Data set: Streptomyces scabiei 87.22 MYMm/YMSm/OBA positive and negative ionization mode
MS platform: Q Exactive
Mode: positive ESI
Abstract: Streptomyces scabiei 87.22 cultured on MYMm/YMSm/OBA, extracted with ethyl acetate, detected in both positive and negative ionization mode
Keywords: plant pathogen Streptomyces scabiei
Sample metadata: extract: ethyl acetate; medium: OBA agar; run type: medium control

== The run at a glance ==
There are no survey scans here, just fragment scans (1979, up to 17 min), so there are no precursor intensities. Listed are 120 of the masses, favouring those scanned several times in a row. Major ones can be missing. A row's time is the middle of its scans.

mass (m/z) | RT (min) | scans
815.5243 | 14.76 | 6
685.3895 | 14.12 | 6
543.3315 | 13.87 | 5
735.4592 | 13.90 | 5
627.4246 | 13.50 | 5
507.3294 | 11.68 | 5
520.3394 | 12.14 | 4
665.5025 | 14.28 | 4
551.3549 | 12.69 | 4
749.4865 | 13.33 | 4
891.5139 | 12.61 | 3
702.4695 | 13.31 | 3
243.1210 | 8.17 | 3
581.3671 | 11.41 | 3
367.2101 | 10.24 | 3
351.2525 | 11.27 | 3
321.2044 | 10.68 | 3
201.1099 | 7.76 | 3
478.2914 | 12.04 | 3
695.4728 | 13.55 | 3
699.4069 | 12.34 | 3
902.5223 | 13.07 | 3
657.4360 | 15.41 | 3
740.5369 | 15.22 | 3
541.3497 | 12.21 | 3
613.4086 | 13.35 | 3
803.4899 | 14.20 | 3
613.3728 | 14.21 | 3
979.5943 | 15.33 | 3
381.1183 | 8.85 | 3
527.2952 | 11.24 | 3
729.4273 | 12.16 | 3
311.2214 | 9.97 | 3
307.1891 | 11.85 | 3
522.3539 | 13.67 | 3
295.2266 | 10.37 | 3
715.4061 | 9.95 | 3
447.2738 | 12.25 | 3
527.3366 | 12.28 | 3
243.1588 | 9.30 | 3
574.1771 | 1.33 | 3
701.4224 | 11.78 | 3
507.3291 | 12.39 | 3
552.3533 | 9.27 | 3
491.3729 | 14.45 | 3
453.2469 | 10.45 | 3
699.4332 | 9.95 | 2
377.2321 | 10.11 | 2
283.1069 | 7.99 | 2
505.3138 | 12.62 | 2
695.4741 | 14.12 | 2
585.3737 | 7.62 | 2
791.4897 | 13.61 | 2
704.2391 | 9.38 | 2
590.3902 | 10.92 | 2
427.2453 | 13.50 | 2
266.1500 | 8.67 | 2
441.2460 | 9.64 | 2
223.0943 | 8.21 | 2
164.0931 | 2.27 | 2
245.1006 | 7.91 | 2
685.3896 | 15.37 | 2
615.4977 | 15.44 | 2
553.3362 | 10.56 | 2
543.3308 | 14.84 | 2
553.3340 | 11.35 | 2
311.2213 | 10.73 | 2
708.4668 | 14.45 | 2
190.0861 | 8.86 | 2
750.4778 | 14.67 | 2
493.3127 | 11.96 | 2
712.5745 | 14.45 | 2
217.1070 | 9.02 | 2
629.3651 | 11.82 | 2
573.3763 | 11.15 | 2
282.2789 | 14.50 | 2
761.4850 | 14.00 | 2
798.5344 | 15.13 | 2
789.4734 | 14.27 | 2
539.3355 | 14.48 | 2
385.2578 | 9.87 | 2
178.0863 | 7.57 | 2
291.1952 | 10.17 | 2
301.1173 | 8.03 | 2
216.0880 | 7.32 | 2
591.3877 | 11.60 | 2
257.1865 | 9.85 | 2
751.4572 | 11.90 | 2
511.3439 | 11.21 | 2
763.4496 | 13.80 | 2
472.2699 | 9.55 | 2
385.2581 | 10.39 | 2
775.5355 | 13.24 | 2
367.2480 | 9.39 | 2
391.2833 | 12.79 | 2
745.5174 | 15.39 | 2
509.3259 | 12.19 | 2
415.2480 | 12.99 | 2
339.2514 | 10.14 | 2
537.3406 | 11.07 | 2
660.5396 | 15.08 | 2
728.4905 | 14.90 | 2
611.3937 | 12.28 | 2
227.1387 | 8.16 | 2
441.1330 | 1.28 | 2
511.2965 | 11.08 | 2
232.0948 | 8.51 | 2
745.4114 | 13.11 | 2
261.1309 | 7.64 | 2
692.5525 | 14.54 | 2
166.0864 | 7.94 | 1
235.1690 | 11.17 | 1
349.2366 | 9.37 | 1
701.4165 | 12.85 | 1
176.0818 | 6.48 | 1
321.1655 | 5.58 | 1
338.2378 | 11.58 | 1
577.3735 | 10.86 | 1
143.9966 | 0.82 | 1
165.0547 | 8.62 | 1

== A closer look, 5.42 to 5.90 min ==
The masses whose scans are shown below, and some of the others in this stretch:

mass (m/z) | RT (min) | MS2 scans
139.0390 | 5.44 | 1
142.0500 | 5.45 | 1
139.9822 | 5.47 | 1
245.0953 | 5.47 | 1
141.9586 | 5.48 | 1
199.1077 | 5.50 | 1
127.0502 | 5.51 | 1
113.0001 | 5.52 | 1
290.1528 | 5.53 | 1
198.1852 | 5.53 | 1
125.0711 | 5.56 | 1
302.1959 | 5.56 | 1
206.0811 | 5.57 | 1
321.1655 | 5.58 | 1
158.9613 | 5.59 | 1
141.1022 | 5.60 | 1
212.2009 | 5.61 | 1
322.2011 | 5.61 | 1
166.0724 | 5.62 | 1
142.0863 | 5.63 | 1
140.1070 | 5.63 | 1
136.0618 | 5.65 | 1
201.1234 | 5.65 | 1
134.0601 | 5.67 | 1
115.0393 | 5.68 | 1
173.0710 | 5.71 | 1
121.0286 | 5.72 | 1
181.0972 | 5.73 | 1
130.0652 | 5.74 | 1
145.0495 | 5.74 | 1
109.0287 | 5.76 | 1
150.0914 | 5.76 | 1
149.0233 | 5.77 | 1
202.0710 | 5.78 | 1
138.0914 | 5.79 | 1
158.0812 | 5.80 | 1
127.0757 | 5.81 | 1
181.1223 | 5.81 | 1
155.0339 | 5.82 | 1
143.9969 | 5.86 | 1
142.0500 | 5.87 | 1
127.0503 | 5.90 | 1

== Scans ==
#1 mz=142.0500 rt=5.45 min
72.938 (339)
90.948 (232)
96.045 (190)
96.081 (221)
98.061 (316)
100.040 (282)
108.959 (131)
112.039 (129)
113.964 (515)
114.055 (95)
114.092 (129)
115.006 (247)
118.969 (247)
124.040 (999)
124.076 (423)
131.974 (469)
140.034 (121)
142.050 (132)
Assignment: Ion C6H8NO3+, likely [M+H]+ of C6H7NO3; structure open.

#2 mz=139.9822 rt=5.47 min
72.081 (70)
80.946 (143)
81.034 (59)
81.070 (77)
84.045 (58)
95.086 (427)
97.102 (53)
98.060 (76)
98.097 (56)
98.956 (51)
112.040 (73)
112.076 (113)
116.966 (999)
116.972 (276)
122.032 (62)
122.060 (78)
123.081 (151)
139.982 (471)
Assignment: No confident match or formula.

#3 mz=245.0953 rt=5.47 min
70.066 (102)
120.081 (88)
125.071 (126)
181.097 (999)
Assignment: The ion is C10H17N2O3S+. Estimated probability 1.00. Likely class: Carboxylic acids and derivatives.
Annotated peaks:
  70.066 C4H8N+ (C6H9NO3S lost)
  120.081 C8H10N+ (C2H7NO3S lost)
  125.071 C6H9N2O+ (C4H8O2S lost)
  181.097 C9H13N2O2+ (CH4OS lost)

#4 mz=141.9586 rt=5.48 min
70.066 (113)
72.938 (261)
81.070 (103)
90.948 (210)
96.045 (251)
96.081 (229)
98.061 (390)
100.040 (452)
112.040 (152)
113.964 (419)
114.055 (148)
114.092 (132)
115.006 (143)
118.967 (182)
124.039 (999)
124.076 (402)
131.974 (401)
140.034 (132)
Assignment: Mass differences fit CO to 113.964.

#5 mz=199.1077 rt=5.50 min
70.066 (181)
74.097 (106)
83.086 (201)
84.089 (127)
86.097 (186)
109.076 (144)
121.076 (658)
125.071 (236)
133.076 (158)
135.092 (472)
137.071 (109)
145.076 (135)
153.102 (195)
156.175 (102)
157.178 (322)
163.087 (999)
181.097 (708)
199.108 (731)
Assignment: Ion C9H15N2O3+, likely [M+H]+ of C9H14N2O3; structure open. Estimated probability 0.95.
Annotated peaks:
  70.066 C4H8N+ (C5H7NO3 lost)
  74.097 C4H12N+ (C5H3NO3 lost)
  83.086 C6H11+ (C3H4N2O3 lost)
  86.097 C5H12N+ (C4H3NO3 lost)
  109.076 C6H9N2+ (C3H6O3 lost)
  121.076 C7H9N2+ (C2H6O3 lost)
  125.071 C6H9N2O+ (C3H6O2 lost)
  133.076 C8H9N2+
  135.092 C8H11N2+ (CH2O2 + H2O lost)
  137.071 C7H9N2O+ (C2H6O2 lost)
  145.076 C9H9N2+ (3 H2O lost)
  153.102 C8H13N2O+ (CH2O2 lost)
  163.087 C9H11N2O+ (2 H2O lost)
  181.097 C9H13N2O2+ (H2O lost)
  199.108 C9H15N2O3+ (precursor)
Possible structures for C9H14N2O3 [M+H]+ (probability):
  2-Methyl-3-(2',3',4'-trihydroxybutyl)pyrazine, Cc1nccnc1CC(O)C(O)CO: 26%
  4-(6-methylpyrazin-2-yl)butane-1,2,3-triol, Cc1cncc(CC(O)C(O)CO)n1: 22%
  not listed: 52%

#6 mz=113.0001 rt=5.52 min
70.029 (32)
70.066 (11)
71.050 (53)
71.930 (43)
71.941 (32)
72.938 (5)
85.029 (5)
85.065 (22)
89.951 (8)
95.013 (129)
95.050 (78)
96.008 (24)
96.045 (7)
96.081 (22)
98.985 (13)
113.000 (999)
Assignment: Best ion formula, uncertain: CH6O4P+.

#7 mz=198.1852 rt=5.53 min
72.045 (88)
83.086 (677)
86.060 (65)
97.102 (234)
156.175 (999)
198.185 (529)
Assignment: Ion C12H24NO+, likely [M+H]+ of C12H23NO; structure open. Estimated probability 0.86.
Annotated peaks:
  72.045 C3H6NO+ (C9H18 lost)
  83.086 C6H11+ (C6H13NO lost)
  86.060 C4H8NO+ (C8H16 lost)
  97.102 C7H13+ (C5H11NO lost)
  156.175 C10H22N+ (C2H2O lost)
  198.185 C12H24NO+ (precursor)

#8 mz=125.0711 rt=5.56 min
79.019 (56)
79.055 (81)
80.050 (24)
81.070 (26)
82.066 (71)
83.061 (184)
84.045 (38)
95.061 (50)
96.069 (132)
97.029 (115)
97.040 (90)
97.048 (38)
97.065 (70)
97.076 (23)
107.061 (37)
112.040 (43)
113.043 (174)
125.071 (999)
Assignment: The ion is C6H9N2O+. Estimated probability 0.95.
Annotated peaks:
  79.019 C5H3O+ (CH6N2 lost)
  80.050 C5H6N+ (CH3NO lost)
  82.066 C5H8N+ (HNCO lost)
  83.061 C4H7N2+ (C2H2O lost)
  84.045 C4H6NO+ (C2H3N lost)
  95.061 C5H7N2+ (CH2O lost)
  97.040 C4H5N2O+ (C2H4 lost)
  97.076 C5H9N2+ (CO lost)
  107.061 C6H7N2+ (H2O lost)
  125.071 C6H9N2O+ (precursor)
Possible structures for C6H8N2O [M+H]+ (probability):
  Cn1cnc(CC=O)c1: 12%
  not listed: 88%

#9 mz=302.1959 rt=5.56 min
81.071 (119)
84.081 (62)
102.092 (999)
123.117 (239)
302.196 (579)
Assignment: Tentatively CC1(C)CC(OC(=O)CCC(=O)O)CC(C)(C)N1CCO (C15H27NO5, [M+H]+). Estimated probability 0.65.
Annotated peaks:
  81.071 C6H9+
  84.081 C5H10N+
  102.092 C5H12NO+
  123.117 C9H15+ (C6H13NO5 lost)
  302.196 C15H28NO5+ (precursor)
Possible structures for C15H27NO5 [M+H]+ (probability):
  CC1(C)CC(OC(=O)CCC(=O)O)CC(C)(C)N1CCO: 65%
  CC1(C)CC(O)CC(C)(C)N1CCOC(=O)CCC(=O)O: 5%
  CCON1C(C)(C)CC(OC(=O)CCC(=O)O)CC1(C)C: 4%
  CC(O)N1C(C)(C)CC(OC(=O)CCC(=O)O)CC1(C)C: 3%
  not listed: 23%

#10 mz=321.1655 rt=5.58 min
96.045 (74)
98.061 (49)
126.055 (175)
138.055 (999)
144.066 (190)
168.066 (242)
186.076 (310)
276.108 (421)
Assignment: The ion is C13H25N2O7+. Estimated probability 1.00.
Annotated peaks:
  96.045 C5H6NO+
  98.061 C5H8NO+
  126.055 C6H8NO2+ (C7H17NO5 lost)
  138.055 C7H8NO2+
  144.066 C6H10NO3+ (C7H15NO4 lost)
  168.066 C8H10NO3+
  186.076 C8H12NO4+ (C5H13NO3 lost)
  276.108 C11H18NO7+ (C2H7N lost)

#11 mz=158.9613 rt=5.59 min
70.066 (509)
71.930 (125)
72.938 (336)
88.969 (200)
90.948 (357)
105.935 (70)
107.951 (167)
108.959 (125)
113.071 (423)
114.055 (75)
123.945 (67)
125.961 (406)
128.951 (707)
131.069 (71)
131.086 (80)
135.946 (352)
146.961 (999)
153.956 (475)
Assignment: Reads as salt cluster ion. Estimated probability 0.80.

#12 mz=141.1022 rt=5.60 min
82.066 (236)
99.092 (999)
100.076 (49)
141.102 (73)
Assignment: Ion C7H13N2O+, likely [M+H]+ of C7H12N2O; structure open. Estimated probability 0.87.
Annotated peaks:
  82.066 C5H8N+ (C2H5NO lost)
  99.092 C5H11N2+ (C2H2O lost)
  100.076 C5H10NO+ (C2H3N lost)
  141.102 C7H13N2O+ (precursor)
Possible structures for C7H12N2O [M+H]+ (probability):
  N-(4-cyanobutyl)acetamide, CC(=O)NCCCCC#N: 45%
  not listed: 55%

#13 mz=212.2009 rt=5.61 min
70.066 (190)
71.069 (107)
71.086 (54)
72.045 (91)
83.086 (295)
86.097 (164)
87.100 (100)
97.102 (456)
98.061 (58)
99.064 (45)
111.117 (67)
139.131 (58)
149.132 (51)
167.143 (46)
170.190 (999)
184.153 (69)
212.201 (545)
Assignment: Ion C13H26NO+, likely [M+H]+ of C13H25NO; structure open. Estimated probability 0.81.
Annotated peaks:
  70.066 C4H8N+ (C9H18O lost)
  71.086 C5H11+ (C8H15NO lost)
  72.045 C3H6NO+ (C10H20 lost)
  83.086 C6H11+ (C7H15NO lost)
  86.097 C5H12N+ (C8H14O lost)
  97.102 C7H13+ (C6H13NO lost)
  98.061 C5H8NO+ (C8H18 lost)
  111.117 C8H15+ (C5H11NO lost)
  149.132 C11H17+
  167.143 C11H19O+ (C2H7N lost)
  170.190 C11H24N+ (C2H2O lost)
  212.201 C13H26NO+ (precursor)

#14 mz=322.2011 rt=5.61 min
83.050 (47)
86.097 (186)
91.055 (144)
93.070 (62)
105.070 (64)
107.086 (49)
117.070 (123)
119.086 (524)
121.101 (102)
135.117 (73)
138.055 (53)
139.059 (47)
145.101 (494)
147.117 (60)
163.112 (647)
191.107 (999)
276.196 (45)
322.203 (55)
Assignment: [M+H]+ of C18H27NO4; a weak lead is CFA-L-isoleucine, CCC1C=C(C(=O)NC(C(=O)O)C(C)CC)C2CCC(=O)C2C1 or something close to it. Estimated probability 0.54.
Annotated peaks:
  83.050 C5H7O+
  86.097 C5H12N+
  91.055 C7H7+
  93.070 C7H9+
  105.070 C8H9+
  107.086 C8H11+
  117.070 C9H9+
  119.086 C9H11+
  121.101 C9H13+
  135.117 C10H15+ (C8H13NO4 lost)
  138.055 C7H8NO2+ (C11H20O2 lost)
  145.101 C11H13+ (C7H15NO4 lost)
  147.117 C11H15+ (C7H13NO4 lost)
  163.112 C11H15O+ (C7H13NO3 lost)
  191.107 C12H15O2+ (C6H13NO2 lost)
  276.196 C17H26NO2+ (CH2O2 lost)
  322.203 C18H28NO4+ (precursor)

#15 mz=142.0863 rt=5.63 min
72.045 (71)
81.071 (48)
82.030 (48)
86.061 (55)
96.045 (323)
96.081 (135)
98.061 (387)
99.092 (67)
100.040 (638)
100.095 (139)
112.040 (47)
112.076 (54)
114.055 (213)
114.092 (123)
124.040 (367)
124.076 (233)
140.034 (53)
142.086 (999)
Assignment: The ion is C7H12NO2+. Estimated probability 1.00.
Annotated peaks:
  72.045 C3H6NO+ (C4H6O lost)
  81.071 C6H9+ (CH3NO2 lost)
  82.030 C4H4NO+ (C3H8O lost)
  86.061 C4H8NO+ (C3H4O lost)
  96.045 C5H6NO+ (C2H6O lost)
  96.081 C6H10N+ (CH2O2 lost)
  98.061 C5H8NO+ (C2H4O lost)
  100.040 C4H6NO2+ (C3H6 lost)
  112.040 C5H6NO2+ (C2H6 lost)
  112.076 C6H10NO+ (CH2O lost)
  114.055 C5H8NO2+ (C2H4 lost)
  114.092 C6H12NO+ (CO lost)
  124.076 C7H10NO+ (H2O lost)
  142.086 C7H12NO2+ (precursor)

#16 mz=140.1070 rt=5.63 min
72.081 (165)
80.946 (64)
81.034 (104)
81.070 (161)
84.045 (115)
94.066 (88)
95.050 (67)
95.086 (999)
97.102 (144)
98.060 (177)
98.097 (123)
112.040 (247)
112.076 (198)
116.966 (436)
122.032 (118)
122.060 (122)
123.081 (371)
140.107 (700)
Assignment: Ion C8H14NO+, likely [M+H]+ of C8H13NO; structure open. Estimated probability 0.85.
Annotated peaks:
  72.081 C4H10N+ (C4H4O lost)
  81.034 C5H5O+ (C3H9N lost)
  81.070 C6H9+ (C2H5NO lost)
  84.045 C4H6NO+ (C4H8 lost)
  94.066 C6H8N+ (C2H6O lost)
  95.050 C6H7O+ (C2H7N lost)
  95.086 C7H11+ (CH3NO lost)
  97.102 C7H13+ (HNCO lost)
  98.060 C5H8NO+ (C3H6 lost)
  98.097 C6H12N+ (C2H2O lost)
  112.076 C6H10NO+ (C2H4 lost)
  123.081 C8H11O+ (NH3 lost)
  140.107 C8H14NO+ (precursor)

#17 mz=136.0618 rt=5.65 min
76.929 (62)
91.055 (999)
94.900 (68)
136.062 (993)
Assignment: The ion is C5H6N5+.

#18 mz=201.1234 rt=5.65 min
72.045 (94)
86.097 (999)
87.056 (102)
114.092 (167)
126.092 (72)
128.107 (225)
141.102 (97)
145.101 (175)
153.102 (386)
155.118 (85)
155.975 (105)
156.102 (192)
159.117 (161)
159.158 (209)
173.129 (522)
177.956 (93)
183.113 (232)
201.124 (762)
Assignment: Ion C9H17N2O3+, likely [M+H]+ of C9H16N2O3; structure open. Estimated probability 0.91. Likely class: Carboxylic acids and derivatives.
Annotated peaks:
  72.045 C3H6NO+ (C6H11NO2 lost)
  86.097 C5H12N+ (C4H5NO3 lost)
  87.056 C3H7N2O+ (C6H10O2 lost)
  114.092 C6H12NO+ (C3H5NO2 lost)
  126.092 C7H12NO+ (C2H5NO2 lost)
  128.107 C7H14NO+ (C2H3NO2 lost)
  141.102 C7H13N2O+ (C2H4O2 lost)
  153.102 C8H13N2O+ (CH4O2 lost)
  155.118 C8H15N2O+ (CH2O2 lost)
  156.102 C8H14NO2+ (CH3NO lost)
  173.129 C8H17N2O2+ (CO lost)
  183.113 C9H15N2O2+ (H2O lost)
  201.124 C9H17N2O3+ (precursor)

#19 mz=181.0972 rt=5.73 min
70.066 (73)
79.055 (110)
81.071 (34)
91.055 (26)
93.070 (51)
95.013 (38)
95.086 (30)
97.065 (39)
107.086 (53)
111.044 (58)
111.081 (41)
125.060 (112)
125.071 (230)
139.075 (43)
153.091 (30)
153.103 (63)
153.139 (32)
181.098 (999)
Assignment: The ion is C9H13N2O2+. Estimated probability 0.90.
Annotated peaks:
  70.066 C4H8N+ (C5H5NO2 lost)
  79.055 C6H7+ (C3H6N2O2 lost)
  81.071 C6H9+ (C3H4N2O2 lost)
  91.055 C7H7+ (C2H6N2O2 lost)
  93.070 C7H9+ (C2H4N2O2 lost)
  95.013 C5H3O2+ (C4H10N2 lost)
  95.086 C7H11+ (C2H2N2O2 lost)
  97.065 C6H9O+ (C3H4N2O lost)
  107.086 C8H11+ (CH2N2O2 lost)
  111.044 C6H7O2+ (C3H6N2 lost)
  111.081 C7H11O+ (C2H2N2O lost)
  125.060 C7H9O2+ (C2H4N2 lost)
  125.071 C6H9N2O+ (C3H4O lost)
  139.075 C8H11O2+ (CH2N2 lost)
  153.103 C8H13N2O+ (CO lost)
  181.098 C9H13N2O2+ (precursor)

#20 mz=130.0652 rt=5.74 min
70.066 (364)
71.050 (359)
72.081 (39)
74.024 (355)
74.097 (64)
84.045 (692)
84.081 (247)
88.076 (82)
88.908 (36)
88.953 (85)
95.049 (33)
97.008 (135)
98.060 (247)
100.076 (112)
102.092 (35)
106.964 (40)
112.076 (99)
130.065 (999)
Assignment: Best ion formula, uncertain: C9H8N+. The call may need more than this one scan.

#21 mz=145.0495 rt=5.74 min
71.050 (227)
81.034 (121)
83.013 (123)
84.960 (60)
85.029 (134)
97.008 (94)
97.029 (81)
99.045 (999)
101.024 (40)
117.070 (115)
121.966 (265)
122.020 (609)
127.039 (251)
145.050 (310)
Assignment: The ion is C6H9O4+. Estimated probability 1.00.
Annotated peaks:
  71.050 C4H7O+ (C2H2O3 lost)
  81.034 C5H5O+ (CH2O2 + H2O lost)
  83.013 C4H3O2+ (C2H6O2 lost)
  85.029 C4H5O2+ (C2H4O2 lost)
  97.029 C5H5O2+ (CH4O2 lost)
  99.045 C5H7O2+ (CH2O2 lost)
  101.024 C4H5O3+ (C2H4O lost)
  127.039 C6H7O3+ (H2O lost)
  145.050 C6H9O4+ (precursor)

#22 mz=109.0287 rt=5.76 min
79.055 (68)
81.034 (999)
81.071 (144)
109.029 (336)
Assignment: The ion is C6H5O2+. Estimated probability 1.00.
Annotated peaks:
  81.034 C5H5O+ (CO lost)
  109.029 C6H5O2+ (precursor)
Possible structures (probability):
  1,4-benzoquinone, O=C1C=CC(=O)C=C1 as [M+H]+: 23%
  1,2-Benzoquinone, O=C1C=CC=CC1=O as [M+H]+: 15%
  5-Hydroxymethyl-2-furancarboxaldehyde, O=Cc1ccc(CO)o1 as [M+H-H2O]+: 14%
  Pyrogallol, Oc1cccc(O)c1O as [M+H-H2O]+: 4%
  Hydroxyquinol, Oc1ccc(O)c(O)c1 as [M+H-H2O]+: 3%
  not listed: 41%

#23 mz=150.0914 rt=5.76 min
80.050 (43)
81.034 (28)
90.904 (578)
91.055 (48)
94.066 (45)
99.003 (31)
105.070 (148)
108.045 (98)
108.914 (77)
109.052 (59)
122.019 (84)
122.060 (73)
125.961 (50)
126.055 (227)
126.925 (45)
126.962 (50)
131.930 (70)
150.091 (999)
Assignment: Best ion formula, uncertain: C9H12NO+.

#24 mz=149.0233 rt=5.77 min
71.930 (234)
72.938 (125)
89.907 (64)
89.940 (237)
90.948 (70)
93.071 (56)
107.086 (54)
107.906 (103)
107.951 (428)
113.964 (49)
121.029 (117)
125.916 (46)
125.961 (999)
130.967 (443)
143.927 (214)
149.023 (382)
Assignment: Reads as inorganic or metal-containing ion. Estimated probability 0.80.

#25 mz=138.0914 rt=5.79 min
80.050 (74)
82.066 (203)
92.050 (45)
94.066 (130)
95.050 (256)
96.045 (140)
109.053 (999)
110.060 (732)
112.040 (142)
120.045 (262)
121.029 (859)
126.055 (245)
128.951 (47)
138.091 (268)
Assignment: Ion C8H12NO+, likely [M+H]+ of C8H11NO; structure open. Estimated probability 0.74.
Annotated peaks:
  80.050 C5H6N+ (C3H6O lost)
  82.066 C5H8N+ (C3H4O lost)
  92.050 C6H6N+ (C2H6O lost)
  94.066 C6H8N+ (C2H4O lost)
  95.050 C6H7O+ (C2H5N lost)
  96.045 C5H6NO+ (C3H6 lost)
  109.053 C6H7NO+•
  110.060 C6H8NO+ (C2H4 lost)
  138.091 C8H12NO+ (precursor)

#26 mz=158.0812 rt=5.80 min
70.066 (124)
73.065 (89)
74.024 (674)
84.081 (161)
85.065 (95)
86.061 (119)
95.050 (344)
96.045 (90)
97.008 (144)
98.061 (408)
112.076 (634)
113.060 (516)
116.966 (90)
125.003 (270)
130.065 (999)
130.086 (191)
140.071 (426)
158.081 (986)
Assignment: The ion is C7H12NO3+. Estimated probability 0.98.
Annotated peaks:
  70.066 C4H8N+ (C3H4O3 lost)
  73.065 C4H9O+ (C3H3NO2 lost)
  74.024 C2H4NO2+ (C5H8O lost)
  84.081 C5H10N+ (C2H2O3 lost)
  85.065 C5H9O+ (C2H3NO2 lost)
  86.061 C4H8NO+ (C3H4O2 lost)
  95.050 C6H7O+ (CH5NO2 lost)
  96.045 C5H6NO+ (C2H6O2 lost)
  98.061 C5H8NO+ (C2H4O2 lost)
  112.076 C6H10NO+ (CH2O2 lost)
  113.060 C6H9O2+ (CH3NO lost)
  130.086 C6H12NO2+ (CO lost)
  140.071 C7H10NO2+ (H2O lost)
  158.081 C7H12NO3+ (precursor)

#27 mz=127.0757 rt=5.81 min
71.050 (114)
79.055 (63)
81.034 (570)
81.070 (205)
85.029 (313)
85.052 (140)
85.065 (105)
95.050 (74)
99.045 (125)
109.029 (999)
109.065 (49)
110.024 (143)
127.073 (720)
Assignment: Ion C7H11O2+, likely [M+H]+ of C7H10O2; structure open. Estimated probability 0.79.
Annotated peaks:
  71.050 C4H7O+ (C3H4O lost)
  79.055 C6H7+ (CH4O2 lost)
  81.034 C5H5O+ (C2H6O lost)
  81.070 C6H9+ (CH2O2 lost)
  85.029 C4H5O2+ (C3H6 lost)
  85.065 C5H9O+ (C2H2O lost)
  95.050 C6H7O+ (CH4O lost)
  99.045 C5H7O2+ (C2H4 lost)
  109.065 C7H9O+ (H2O lost)
Possible structures for C7H10O2 [M+H]+ (probability):
  2-(Ethoxymethyl)furan, CCOCc1ccco1: 34%
  6-heptynoic acid, C#CCCCCC(=O)O: 8%
  3-propylcyclobutane-1,2-dione, CCCC1CC(=O)C1=O: 3%
  not listed: 55%

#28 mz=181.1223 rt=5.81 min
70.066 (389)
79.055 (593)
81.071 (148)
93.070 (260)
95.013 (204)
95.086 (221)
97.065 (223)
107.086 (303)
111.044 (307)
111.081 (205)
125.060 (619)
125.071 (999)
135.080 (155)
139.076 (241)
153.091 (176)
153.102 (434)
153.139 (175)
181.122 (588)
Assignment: Mass differences fit C2H4 to 153.091, C3H6 to 139.076, C2H6O to 135.080, C4H8 to 125.060. Fragments with one fitting formula: 153.102 C8H13N2O+, 139.076 C8H11O2+, 135.080 C9H11O+, 125.071 C6H9N2O+, 125.060 C7H9O2+, 111.081 C7H11O+, 111.044 C6H7O2+, 107.086 C8H11+, 97.065 C6H9O+, 95.086 C7H11+, 95.013 C5H3O2+, 93.070 C7H9+.

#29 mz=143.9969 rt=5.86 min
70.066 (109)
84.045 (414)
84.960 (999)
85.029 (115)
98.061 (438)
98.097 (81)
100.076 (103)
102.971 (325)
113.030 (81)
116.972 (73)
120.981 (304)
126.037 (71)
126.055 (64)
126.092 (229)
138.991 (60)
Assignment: No confident match or formula.

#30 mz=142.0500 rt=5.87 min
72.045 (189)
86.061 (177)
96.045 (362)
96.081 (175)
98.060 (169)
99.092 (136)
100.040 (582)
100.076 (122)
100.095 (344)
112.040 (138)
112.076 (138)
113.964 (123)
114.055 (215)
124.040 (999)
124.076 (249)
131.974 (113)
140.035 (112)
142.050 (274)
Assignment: The ion is C6H8NO3+. Estimated probability 0.99.
Annotated peaks:
  72.045 C3H6NO+ (C3H2O2 lost)
  86.061 C4H8NO+ (C2O2 lost)
  96.045 C5H6NO+ (CH2O2 lost)
  98.060 C5H8NO+ (CO2 lost)
  100.040 C4H6NO2+ (C2H2O lost)
  112.040 C5H6NO2+ (CH2O lost)
  114.055 C5H8NO2+ (CO lost)
  124.040 C6H6NO2+ (H2O lost)
  142.050 C6H8NO3+ (precursor)

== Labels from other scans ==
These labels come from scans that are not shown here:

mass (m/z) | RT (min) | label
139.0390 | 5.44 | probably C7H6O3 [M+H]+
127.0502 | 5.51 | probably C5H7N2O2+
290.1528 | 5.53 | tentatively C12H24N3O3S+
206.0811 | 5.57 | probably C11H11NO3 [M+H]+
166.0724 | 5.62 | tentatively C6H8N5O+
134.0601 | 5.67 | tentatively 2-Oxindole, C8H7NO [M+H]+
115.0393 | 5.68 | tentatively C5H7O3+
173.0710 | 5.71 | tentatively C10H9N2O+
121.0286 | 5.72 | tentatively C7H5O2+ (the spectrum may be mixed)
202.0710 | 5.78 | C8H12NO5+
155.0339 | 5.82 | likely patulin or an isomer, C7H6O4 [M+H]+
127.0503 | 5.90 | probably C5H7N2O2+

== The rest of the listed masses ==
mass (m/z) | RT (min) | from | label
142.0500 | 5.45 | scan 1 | probably C6H7NO3 [M+H]+
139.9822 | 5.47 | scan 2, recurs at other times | unlabelled (perhaps background, or a peak's tail)
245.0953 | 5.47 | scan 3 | C10H17N2O3S+
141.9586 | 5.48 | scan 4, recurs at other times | unlabelled (perhaps background, or a peak's tail)
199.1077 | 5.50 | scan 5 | probably C9H14N2O3 [M+H]+
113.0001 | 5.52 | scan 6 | tentatively CH6O4P+
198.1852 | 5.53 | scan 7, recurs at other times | probably C12H23NO [M+H]+ (perhaps background, or a peak's tail)
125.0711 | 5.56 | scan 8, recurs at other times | C6H9N2O+ (perhaps background, or a peak's tail)
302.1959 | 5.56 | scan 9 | tentatively CC1(C)CC(OC(=O)CCC(=O)O)CC(C)(C)N1CCO, C15H27NO5 [M+H]+, usually a lab contaminant
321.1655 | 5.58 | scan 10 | C13H25N2O7+
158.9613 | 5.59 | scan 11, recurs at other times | probably a salt cluster ion (perhaps background, or a peak's tail)
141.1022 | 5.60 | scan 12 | probably C7H12N2O [M+H]+
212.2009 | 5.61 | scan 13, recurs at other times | probably C13H25NO [M+H]+ (perhaps background, or a peak's tail)
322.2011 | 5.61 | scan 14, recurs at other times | tentatively CFA-L-isoleucine or an isomer, C18H27NO4 [M+H]+ (perhaps background, or a peak's tail)
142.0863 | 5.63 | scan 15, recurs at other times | C7H12NO2+ (perhaps background, or a peak's tail)
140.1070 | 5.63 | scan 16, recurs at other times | probably C8H13NO [M+H]+ (perhaps background, or a peak's tail)
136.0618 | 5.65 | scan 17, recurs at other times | probably C5H6N5+ (perhaps background, or a peak's tail)
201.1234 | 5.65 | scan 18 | probably C9H16N2O3 [M+H]+
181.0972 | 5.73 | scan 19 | C9H13N2O2+
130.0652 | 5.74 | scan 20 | tentatively C9H8N+
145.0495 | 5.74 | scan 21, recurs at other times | C6H9O4+ (perhaps background, or a peak's tail)
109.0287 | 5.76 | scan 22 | C6H5O2+
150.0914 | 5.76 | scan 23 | tentatively C9H12NO+
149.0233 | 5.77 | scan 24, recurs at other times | probably an inorganic or metal-containing ion (perhaps background, or a peak's tail)
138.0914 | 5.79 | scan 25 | probably C8H11NO [M+H]+
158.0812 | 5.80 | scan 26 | C7H12NO3+
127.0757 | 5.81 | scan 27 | probably C7H10O2 [M+H]+
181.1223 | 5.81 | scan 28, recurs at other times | unlabelled (perhaps background, or a peak's tail)
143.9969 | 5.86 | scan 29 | unlabelled
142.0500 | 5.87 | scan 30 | C6H8NO3+